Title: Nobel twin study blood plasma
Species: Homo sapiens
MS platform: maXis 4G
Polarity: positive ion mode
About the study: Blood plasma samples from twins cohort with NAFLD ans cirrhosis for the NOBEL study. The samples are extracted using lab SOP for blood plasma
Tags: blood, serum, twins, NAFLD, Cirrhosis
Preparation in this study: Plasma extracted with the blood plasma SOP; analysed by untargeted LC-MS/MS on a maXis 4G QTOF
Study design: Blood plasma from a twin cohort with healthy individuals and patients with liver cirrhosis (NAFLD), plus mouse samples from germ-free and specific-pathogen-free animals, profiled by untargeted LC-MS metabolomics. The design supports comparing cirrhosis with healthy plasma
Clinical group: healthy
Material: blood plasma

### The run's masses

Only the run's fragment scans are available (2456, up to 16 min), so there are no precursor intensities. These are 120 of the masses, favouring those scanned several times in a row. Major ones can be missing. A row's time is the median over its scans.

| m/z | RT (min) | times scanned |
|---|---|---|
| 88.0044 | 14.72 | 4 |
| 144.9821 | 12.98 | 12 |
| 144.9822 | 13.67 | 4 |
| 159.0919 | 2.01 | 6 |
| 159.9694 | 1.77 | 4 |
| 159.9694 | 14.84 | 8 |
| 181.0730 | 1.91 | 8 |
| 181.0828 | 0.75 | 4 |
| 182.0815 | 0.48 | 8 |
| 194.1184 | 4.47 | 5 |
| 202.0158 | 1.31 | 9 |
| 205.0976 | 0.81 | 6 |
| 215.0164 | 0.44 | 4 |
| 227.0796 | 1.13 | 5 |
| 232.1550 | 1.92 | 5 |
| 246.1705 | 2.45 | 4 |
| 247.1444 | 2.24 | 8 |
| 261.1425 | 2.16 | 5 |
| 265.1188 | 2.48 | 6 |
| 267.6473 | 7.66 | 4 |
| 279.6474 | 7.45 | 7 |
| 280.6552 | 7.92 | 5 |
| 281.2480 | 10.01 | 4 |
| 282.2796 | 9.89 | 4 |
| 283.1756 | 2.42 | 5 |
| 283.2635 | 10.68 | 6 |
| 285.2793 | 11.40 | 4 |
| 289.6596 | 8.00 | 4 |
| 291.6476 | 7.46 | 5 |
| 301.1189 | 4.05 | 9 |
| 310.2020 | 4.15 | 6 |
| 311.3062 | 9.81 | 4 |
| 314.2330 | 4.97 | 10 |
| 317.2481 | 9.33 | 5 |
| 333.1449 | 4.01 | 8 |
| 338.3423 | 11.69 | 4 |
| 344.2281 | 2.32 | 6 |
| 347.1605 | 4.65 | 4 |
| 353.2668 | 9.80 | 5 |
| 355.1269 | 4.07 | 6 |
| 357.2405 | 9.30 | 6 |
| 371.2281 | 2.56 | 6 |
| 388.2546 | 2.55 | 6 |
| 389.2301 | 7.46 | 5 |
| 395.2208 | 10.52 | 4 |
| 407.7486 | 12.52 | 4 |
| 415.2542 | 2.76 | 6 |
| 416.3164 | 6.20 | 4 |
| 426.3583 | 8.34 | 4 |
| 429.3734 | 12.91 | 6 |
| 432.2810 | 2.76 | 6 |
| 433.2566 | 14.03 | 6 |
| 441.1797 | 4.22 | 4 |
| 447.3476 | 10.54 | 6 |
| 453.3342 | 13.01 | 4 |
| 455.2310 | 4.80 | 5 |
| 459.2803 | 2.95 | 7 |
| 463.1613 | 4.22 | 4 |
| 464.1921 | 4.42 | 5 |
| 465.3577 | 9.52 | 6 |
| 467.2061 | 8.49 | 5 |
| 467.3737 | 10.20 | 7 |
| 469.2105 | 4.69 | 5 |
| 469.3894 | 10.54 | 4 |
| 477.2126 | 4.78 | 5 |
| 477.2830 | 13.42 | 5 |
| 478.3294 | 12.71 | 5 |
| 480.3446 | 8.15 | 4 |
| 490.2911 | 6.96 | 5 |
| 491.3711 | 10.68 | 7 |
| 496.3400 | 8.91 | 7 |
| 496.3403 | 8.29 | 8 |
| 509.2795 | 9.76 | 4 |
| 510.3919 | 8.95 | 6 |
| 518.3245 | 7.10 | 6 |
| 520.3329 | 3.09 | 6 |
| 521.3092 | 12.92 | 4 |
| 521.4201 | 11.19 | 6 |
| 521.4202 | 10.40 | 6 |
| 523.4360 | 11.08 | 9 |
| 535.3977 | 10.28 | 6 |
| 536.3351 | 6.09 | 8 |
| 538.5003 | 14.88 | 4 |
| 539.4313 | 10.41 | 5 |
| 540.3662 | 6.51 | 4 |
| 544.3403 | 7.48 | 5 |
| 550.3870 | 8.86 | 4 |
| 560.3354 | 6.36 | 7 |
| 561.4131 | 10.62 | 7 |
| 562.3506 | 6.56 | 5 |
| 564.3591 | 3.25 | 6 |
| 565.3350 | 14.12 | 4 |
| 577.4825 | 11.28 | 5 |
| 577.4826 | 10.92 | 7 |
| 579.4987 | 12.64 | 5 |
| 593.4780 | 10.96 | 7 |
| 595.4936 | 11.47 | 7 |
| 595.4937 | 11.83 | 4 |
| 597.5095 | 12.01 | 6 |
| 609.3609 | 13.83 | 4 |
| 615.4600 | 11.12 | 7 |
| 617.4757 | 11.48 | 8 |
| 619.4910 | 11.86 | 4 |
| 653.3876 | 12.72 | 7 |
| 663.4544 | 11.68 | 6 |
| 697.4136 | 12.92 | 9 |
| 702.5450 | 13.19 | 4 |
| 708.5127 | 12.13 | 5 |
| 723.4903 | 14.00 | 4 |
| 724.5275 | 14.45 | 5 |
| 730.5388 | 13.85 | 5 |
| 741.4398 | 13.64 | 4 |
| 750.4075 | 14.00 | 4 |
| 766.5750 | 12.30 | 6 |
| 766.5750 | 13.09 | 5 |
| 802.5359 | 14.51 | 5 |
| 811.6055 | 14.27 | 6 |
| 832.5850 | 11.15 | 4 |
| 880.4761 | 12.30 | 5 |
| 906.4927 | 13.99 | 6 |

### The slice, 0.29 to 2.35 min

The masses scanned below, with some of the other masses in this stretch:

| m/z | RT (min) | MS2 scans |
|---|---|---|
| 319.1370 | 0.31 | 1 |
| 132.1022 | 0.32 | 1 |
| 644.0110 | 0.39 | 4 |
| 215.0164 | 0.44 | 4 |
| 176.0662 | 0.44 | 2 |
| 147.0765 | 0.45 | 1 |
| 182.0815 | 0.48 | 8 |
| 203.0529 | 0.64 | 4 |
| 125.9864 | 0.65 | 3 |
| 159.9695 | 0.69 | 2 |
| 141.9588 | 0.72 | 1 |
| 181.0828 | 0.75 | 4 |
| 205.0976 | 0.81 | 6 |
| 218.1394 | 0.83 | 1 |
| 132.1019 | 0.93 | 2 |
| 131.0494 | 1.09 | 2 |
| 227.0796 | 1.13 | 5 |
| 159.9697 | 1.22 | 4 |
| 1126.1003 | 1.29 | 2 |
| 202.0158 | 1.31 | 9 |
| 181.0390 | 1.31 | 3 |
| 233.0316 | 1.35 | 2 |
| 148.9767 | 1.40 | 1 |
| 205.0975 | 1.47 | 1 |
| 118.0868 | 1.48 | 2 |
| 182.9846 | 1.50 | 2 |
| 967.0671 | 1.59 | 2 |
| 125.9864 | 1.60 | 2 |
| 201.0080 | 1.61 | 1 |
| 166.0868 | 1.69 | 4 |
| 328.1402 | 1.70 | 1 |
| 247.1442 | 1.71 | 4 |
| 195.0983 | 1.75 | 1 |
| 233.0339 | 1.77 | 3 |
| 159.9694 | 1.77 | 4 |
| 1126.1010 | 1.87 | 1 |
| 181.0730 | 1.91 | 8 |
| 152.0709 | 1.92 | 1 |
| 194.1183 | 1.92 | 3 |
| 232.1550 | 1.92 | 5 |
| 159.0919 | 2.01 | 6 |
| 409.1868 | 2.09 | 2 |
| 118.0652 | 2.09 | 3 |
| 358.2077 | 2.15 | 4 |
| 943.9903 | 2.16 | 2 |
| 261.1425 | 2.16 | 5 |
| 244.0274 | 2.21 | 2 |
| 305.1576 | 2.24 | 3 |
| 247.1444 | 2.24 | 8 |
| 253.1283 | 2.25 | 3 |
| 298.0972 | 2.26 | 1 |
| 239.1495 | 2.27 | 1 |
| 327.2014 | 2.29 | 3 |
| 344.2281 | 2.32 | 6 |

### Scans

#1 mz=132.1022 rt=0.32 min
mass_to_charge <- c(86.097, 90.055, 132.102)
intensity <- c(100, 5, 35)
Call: Likely formula C6H13NO2 ([M+H]+, ion C6H14NO2+). Class: Carboxylic acids and derivatives.
Candidates for C6H13NO2 [M+H]+, with the chance of each:
- 2-(propylamino)propanoic acid, CCCNC(C)C(=O)O (0.10)
- Leucine, CC(C)CC(N)C(=O)O (0.09)
- none of these (0.81)
Peak formulas, by exact mass:
- 86.097 C5H12N+ loss of CH2O2
- 90.055 C3H8NO2+ loss of C3H6
- 132.102 C6H14NO2+ precursor

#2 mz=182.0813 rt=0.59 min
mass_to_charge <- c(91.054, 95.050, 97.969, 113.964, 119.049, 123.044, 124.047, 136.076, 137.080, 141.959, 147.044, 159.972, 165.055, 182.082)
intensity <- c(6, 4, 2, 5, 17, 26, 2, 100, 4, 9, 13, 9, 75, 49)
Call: Tyrosine, C9H11NO3, [M+H]+, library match (level 2). SMILES c1cc(O)ccc1CC(N)C(=O)O. Belongs to Organic acids and derivatives > Carboxylic acids and derivatives.
Peak formulas, by exact mass:
- 91.054 C7H7+ loss of C2H5NO3
- 95.050 C6H7O+ loss of C3H5NO2
- 119.049 C8H7O+ loss of CH5NO2
- 123.044 C7H7O2+ loss of C2H5NO
- 136.076 C8H10NO+ loss of CH2O2
- 147.044 C9H7O2+ loss of H2O + NH3
- 165.055 C9H9O3+ loss of NH3
- 182.082 C9H12NO3+ precursor

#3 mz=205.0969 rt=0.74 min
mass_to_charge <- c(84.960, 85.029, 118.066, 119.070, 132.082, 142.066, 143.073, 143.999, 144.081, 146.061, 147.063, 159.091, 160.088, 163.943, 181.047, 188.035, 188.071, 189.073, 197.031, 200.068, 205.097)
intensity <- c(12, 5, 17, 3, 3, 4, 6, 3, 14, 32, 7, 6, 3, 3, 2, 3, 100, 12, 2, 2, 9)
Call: Level 3: C11H12N2O2 | [M+H]+ | Tryptophan or isomer | NC(Cc1c[nH]c2ccccc12)C(=O)O Ambiguous: O=C(O)CNCc1c[nH]c2ccccc12 fits too. (Indoles and derivatives).
Peak formulas, by exact mass:
- 118.066 C8H8N+ loss of C3H5NO2
- 142.066 C10H8N+ loss of CH5NO2
- 144.081 C10H10N+ loss of CH3NO2
- 146.061 C9H8NO+ loss of C2H5NO
- 159.091 C10H11N2+ loss of CH2O2
- 188.071 C11H10NO2+ loss of NH3
- 205.097 C11H13N2O2+ precursor

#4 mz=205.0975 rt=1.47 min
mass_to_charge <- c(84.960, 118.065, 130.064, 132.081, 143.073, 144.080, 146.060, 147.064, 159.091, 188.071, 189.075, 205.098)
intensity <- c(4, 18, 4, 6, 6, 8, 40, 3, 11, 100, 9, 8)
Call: C11H12N2O2, seen as [M+H]+. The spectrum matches Tryptophan, NC(Cc1c[nH]c2ccccc12)C(=O)O (MSI level 2). Alternative with the same formula: O=C(O)CNCc1c[nH]c2ccccc12.
Peak formulas, by exact mass:
- 118.065 C8H8N+ loss of C3H5NO2
- 130.064 C9H8N+ loss of C2H5NO2
- 132.081 C9H10N+ loss of C2H3NO2
- 146.060 C9H8NO+ loss of C2H5NO
- 159.091 C10H11N2+ loss of CH2O2
- 188.071 C11H10NO2+ loss of NH3
- 205.098 C11H13N2O2+ precursor

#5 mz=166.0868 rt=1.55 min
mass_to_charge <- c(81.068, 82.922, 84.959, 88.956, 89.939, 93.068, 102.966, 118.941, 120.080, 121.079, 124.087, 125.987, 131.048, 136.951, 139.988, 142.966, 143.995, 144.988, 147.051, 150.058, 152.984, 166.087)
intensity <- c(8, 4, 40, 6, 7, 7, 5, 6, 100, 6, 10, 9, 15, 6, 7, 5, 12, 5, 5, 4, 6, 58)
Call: Likely formula C9H11NO2 ([M+H]+, ion C9H12NO2+).
Peak formulas, by exact mass:
- 120.080 C8H10N+ loss of CH2O2
- 166.087 C9H12NO2+ precursor

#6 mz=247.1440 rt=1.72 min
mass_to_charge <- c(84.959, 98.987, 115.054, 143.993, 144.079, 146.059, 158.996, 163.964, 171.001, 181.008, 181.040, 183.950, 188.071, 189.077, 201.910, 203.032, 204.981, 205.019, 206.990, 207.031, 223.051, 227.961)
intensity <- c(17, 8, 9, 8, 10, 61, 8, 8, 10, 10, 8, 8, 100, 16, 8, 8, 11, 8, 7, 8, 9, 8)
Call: Ion formula C14H19N2O2+; adduct and structure open. Class: Carboxylic acids and derivatives.
Peak formulas, by exact mass:
- 115.054 C9H7+
- 146.059 C9H8NO+
- 188.071 C11H10NO2+ loss of C3H9N

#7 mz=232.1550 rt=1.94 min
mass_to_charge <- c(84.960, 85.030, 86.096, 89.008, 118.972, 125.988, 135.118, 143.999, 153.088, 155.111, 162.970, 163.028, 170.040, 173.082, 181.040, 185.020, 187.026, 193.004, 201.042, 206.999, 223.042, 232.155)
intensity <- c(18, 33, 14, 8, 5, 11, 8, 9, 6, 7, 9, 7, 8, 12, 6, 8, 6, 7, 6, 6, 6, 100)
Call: [M+H]+ of CAR 4:0, C11H21NO4 (rule-based lipid annotation). The spectrum gives chain length, not branching or attachment site.
Peak formulas, by exact mass:
- 86.096 C5H12N+
- 173.082 C8H13O4+ loss of C3H9N
- 232.155 C11H22NO4+ precursor

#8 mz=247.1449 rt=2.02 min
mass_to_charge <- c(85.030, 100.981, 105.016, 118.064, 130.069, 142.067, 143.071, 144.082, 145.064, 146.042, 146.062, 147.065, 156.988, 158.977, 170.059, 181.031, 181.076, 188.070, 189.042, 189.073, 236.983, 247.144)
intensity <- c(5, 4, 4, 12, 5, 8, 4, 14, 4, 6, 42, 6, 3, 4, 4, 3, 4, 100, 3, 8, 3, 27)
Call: Ion formula probably C14H19N2O2+.
Peak formulas, by exact mass:
- 118.064 C8H8N+
- 181.076 C12H9N2+
- 188.070 C11H10NO2+ loss of C3H9N
- 247.144 C14H19N2O2+ precursor

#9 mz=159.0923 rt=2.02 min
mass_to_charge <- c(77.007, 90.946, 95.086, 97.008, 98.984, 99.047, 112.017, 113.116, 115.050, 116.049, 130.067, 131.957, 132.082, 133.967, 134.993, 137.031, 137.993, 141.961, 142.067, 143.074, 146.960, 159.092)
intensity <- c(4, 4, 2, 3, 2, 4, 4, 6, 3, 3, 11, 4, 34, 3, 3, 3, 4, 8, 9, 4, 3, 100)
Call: Ion formula C10H11N2+; adduct and structure open. This scan alone may not settle the call.

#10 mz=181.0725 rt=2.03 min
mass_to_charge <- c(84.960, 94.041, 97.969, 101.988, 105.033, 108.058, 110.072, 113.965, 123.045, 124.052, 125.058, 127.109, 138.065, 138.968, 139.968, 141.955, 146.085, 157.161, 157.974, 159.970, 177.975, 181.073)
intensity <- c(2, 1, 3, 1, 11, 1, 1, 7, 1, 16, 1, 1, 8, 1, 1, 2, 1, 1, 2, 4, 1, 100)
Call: [M+H]+ of C7H8N4O2; best candidate, uncertain: Theophylline, Cn1c(=O)c2[nH]cnc2n(C)c1=O.

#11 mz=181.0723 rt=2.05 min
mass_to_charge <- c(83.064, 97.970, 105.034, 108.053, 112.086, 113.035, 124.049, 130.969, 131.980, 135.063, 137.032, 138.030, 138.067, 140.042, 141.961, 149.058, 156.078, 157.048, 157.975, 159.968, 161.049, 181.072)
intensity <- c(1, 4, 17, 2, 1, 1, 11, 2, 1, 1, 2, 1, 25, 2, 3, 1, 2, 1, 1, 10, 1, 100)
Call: Ion formula C7H9N4O2+; adduct and structure open. This scan alone may not settle the call.

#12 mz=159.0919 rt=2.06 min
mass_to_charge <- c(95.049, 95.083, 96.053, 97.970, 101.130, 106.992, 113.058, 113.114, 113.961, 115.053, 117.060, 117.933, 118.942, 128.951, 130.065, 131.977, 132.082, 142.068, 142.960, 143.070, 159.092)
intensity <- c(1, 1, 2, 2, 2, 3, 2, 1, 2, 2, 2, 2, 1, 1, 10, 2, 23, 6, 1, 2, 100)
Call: Likely formula C10H10N2 ([M+H]+, ion C10H11N2+). This scan alone may not settle the call.
Candidates for C10H10N2 [M+H]+, with the chance of each:
- 1,2,3,4-tetrahydropyrrolo[2,3-b]indole, c1ccc2c3c([nH]c2c1)NCC3 (0.34)
- 3-(aziridin-2-yl)-1H-indole, c1ccc2c(C3CN3)c[nH]c2c1 (0.05)
- 2-(1H-indol-3-yl)ethanimine, N=CCc1c[nH]c2ccccc12 (0.03)
- none of these (0.58)
Peak formulas, by exact mass:
- 115.053 C9H7+ loss of CH4N2
- 130.065 C9H8N+ loss of CH3N
- 132.082 C9H10N+ loss of HCN
- 159.092 C10H11N2+ precursor

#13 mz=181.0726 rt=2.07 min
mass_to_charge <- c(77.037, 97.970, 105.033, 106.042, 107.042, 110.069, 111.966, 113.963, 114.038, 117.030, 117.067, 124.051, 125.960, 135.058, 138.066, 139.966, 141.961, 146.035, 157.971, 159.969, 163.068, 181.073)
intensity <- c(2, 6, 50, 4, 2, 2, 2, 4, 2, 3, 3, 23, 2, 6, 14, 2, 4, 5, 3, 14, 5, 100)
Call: Ion formula C7H9N4O2+; adduct and structure open.

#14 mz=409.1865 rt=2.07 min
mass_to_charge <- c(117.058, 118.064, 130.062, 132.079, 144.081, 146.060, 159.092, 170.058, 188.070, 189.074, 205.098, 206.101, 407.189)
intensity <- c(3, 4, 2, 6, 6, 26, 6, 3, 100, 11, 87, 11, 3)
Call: Ion formula C22H25N4O4+; adduct and structure open. Class: Indoles and derivatives.
Peak formulas, by exact mass:
- 144.081 C10H10N+
- 146.060 C9H8NO+
- 159.092 C10H11N2+
- 188.070 C11H10NO2+
- 205.098 C11H13N2O2+

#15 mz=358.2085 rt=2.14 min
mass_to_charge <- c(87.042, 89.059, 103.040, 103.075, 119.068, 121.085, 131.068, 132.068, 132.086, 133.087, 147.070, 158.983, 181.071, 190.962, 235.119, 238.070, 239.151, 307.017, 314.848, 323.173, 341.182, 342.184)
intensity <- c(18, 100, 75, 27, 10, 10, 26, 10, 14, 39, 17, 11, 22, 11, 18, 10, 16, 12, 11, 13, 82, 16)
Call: Losses from the precursor: NH3 to 341.182. Fragments with one fitting formula: 89.059 C4H9O2+. Possible markers: 89.059 (polyethylene glycol unit). No formula scored well. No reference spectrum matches.

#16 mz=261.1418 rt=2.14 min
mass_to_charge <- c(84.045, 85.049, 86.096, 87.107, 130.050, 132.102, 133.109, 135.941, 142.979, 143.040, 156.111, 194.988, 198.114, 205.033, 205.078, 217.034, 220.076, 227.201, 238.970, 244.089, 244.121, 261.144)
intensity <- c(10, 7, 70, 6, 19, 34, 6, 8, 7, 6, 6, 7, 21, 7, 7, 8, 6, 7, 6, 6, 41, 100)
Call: Fragments with one fitting formula: 132.102 C6H14NO2+, 86.096 C5H12N+. Possible markers: 86.096 (leucine or isoleucine immonium). No formula scored well. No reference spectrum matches.

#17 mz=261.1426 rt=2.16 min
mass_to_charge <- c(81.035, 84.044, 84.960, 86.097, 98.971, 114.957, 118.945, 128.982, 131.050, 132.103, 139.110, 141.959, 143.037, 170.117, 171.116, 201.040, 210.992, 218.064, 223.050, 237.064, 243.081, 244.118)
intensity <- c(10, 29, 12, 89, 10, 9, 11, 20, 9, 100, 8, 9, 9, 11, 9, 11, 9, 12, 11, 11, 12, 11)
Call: Fragments with one fitting formula: 132.103 C6H14NO2+, 86.097 C5H12N+, 84.044 C4H6NO+. Possible markers: 86.097 (leucine or isoleucine immonium), 84.044 (glutamate or glutamine fragment). No formula scored well. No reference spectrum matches.

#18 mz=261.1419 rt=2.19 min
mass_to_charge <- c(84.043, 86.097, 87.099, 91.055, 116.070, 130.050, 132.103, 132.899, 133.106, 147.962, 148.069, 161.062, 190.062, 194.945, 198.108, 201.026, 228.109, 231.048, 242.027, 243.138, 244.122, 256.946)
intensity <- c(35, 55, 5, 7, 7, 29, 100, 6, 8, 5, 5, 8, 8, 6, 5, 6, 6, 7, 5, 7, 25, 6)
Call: Fragments with one fitting formula: 91.055 C7H7+, 86.097 C5H12N+. Possible markers: 86.097 (leucine or isoleucine immonium). No formula scored well. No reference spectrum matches.

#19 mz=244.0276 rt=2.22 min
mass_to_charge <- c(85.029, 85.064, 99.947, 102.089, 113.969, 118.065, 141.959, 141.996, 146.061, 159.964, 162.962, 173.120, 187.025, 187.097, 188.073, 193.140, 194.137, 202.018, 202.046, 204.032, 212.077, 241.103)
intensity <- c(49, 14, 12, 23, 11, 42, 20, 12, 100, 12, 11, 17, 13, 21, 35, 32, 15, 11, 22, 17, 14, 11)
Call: Ion formula probably C9H10NO5S+.

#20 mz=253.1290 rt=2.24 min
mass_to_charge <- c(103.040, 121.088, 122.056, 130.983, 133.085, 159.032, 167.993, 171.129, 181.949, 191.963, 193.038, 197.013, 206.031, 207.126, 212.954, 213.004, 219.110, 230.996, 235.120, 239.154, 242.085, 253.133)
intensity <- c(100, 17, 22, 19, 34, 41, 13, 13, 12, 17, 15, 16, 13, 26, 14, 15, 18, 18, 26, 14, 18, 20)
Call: Ion formula probably C10H21O7+. This scan alone may not settle the call. Much of the strong signal is not assigned to this ion.

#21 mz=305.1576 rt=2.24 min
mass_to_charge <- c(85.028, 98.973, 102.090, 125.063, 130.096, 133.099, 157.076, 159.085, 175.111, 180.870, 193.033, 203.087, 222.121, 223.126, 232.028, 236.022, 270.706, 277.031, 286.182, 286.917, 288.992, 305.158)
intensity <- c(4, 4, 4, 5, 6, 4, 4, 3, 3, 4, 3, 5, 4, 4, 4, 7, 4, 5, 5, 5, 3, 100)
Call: Fragments with one fitting formula: 85.028 C4H5O2+. No formula scored well. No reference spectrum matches.

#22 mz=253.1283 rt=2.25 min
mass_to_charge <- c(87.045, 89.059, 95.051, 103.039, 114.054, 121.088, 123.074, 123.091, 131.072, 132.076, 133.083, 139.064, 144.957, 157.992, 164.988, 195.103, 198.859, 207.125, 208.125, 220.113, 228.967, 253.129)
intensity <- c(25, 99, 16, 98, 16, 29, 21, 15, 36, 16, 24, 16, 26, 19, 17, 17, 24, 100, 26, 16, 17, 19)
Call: Ion formula probably C10H21O7+. Much of the strong signal is not assigned to this ion.

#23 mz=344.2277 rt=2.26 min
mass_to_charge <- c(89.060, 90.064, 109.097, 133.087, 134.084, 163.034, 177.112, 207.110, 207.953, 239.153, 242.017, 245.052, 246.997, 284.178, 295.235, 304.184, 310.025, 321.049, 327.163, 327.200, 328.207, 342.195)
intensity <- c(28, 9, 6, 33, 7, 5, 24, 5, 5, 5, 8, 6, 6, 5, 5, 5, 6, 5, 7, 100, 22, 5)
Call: Ion formula probably C14H34NO8+. Another ion of the same compound would help confirm this.

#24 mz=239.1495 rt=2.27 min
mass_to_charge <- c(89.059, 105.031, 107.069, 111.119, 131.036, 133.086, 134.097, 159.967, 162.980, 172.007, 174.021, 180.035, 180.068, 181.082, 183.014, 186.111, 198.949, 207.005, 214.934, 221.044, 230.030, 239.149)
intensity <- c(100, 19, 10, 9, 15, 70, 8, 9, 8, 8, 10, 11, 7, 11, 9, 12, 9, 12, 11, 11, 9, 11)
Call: Likely formula C10H22O6 ([M+H]+, ion C10H23O6+).
Candidates for C10H22O6 [M+H]+, with the chance of each:
- pentaethylene glycol, OCCOCCOCCOCCOCCO (0.45)
- none of these (0.55)
Peak formulas, by exact mass:
- 89.059 C4H9O2+
- 107.069 C4H11O3+
- 133.086 C6H13O3+
- 239.149 C10H23O6+ precursor

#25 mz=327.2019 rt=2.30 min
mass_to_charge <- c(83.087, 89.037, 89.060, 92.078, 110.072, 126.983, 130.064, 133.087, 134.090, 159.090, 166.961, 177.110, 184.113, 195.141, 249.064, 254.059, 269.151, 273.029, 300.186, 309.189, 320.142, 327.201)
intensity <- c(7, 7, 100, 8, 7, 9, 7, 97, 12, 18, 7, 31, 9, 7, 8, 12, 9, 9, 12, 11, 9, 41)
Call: C14H30O8, seen as [M+H]+; assigned to heptaethylene glycol, OCCOCCOCCOCCOCCOCCOCCO. Class: Organooxygen compounds.
Candidates for C14H30O8 [M+H]+, with the chance of each:
- heptaethylene glycol, OCCOCCOCCOCCOCCOCCOCCO (1.00)
- none of these (0.00)
Peak formulas, by exact mass:
- 89.060 C4H9O2+ from *CCOCCO
- 133.087 C6H13O3+ from *CCOCCOCCO
- 327.201 C14H31O8+ precursor

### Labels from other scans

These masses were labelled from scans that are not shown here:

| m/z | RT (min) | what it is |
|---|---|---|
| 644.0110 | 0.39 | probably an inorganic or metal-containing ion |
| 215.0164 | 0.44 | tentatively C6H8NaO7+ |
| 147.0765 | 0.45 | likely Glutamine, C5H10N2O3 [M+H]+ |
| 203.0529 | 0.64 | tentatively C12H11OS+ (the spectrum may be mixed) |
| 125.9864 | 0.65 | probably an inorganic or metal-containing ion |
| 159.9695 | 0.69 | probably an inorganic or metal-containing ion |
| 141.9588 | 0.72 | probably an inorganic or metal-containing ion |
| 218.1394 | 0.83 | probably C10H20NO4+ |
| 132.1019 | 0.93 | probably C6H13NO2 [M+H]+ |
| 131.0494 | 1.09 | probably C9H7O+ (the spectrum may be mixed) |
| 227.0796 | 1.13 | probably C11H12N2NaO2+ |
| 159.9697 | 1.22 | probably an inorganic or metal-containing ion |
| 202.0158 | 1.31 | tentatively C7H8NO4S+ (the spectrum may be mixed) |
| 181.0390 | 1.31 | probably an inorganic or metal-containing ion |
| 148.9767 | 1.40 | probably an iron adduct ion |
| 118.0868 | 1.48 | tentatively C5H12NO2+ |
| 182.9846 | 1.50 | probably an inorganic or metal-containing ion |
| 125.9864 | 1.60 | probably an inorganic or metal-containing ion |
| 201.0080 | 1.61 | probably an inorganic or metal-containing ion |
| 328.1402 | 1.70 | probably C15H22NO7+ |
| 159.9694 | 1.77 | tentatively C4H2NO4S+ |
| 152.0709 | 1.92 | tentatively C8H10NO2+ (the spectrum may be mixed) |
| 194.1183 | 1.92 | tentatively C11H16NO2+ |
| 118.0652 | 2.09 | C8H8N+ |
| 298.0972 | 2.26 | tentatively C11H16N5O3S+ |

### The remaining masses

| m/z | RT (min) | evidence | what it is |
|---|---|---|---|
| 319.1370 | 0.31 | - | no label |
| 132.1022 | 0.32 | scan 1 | probably C6H13NO2 [M+H]+ |
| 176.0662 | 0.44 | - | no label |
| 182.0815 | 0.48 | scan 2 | putatively Tyrosine, C9H11NO3 [M+H]+ |
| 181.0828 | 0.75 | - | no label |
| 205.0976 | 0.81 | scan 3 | tentatively Tryptophan or an isomer, C11H12N2O2 [M+H]+ |
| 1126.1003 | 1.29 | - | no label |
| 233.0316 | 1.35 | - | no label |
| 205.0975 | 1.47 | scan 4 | putatively Tryptophan or an isomer, C11H12N2O2 [M+H]+ |
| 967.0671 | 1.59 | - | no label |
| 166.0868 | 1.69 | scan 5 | probably C9H11NO2 [M+H]+ |
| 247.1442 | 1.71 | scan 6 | C14H19N2O2+ |
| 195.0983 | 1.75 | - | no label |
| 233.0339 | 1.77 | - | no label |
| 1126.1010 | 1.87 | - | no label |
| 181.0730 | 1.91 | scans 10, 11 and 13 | tentatively Theophylline, C7H8N4O2 [M+H]+ |
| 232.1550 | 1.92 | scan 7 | CAR 4:0, C11H21NO4 [M+H]+ |
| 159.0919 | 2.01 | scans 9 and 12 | probably C10H10N2 [M+H]+ |
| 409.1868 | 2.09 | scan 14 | C22H25N4O4+ |
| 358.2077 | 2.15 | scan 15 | no label |
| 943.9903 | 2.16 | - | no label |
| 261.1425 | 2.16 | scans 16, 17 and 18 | no label |
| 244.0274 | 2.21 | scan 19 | tentatively C9H10NO5S+ |
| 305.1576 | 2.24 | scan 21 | no label |
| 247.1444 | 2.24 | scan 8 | tentatively C14H19N2O2+ |
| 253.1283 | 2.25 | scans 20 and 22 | tentatively C10H21O7+ (the spectrum may be mixed) |
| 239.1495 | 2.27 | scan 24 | probably C10H22O6 [M+H]+, in a PEG-type series, so probably a contaminant |
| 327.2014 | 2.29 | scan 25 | heptaethylene glycol, C14H30O8 [M+H]+, usually a lab contaminant |
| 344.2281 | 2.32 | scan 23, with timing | probably [M+NH4]+ of the molecule that gives 327.2014 (heptaethylene glycol), usually a lab contaminant |

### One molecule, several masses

- At 2.29 min, 2 masses probably come from one molecule, heptaethylene glycol (C14H30O8), usually a lab contaminant: 327.2014 [M+H]+ and 344.2281 [M+NH4]+.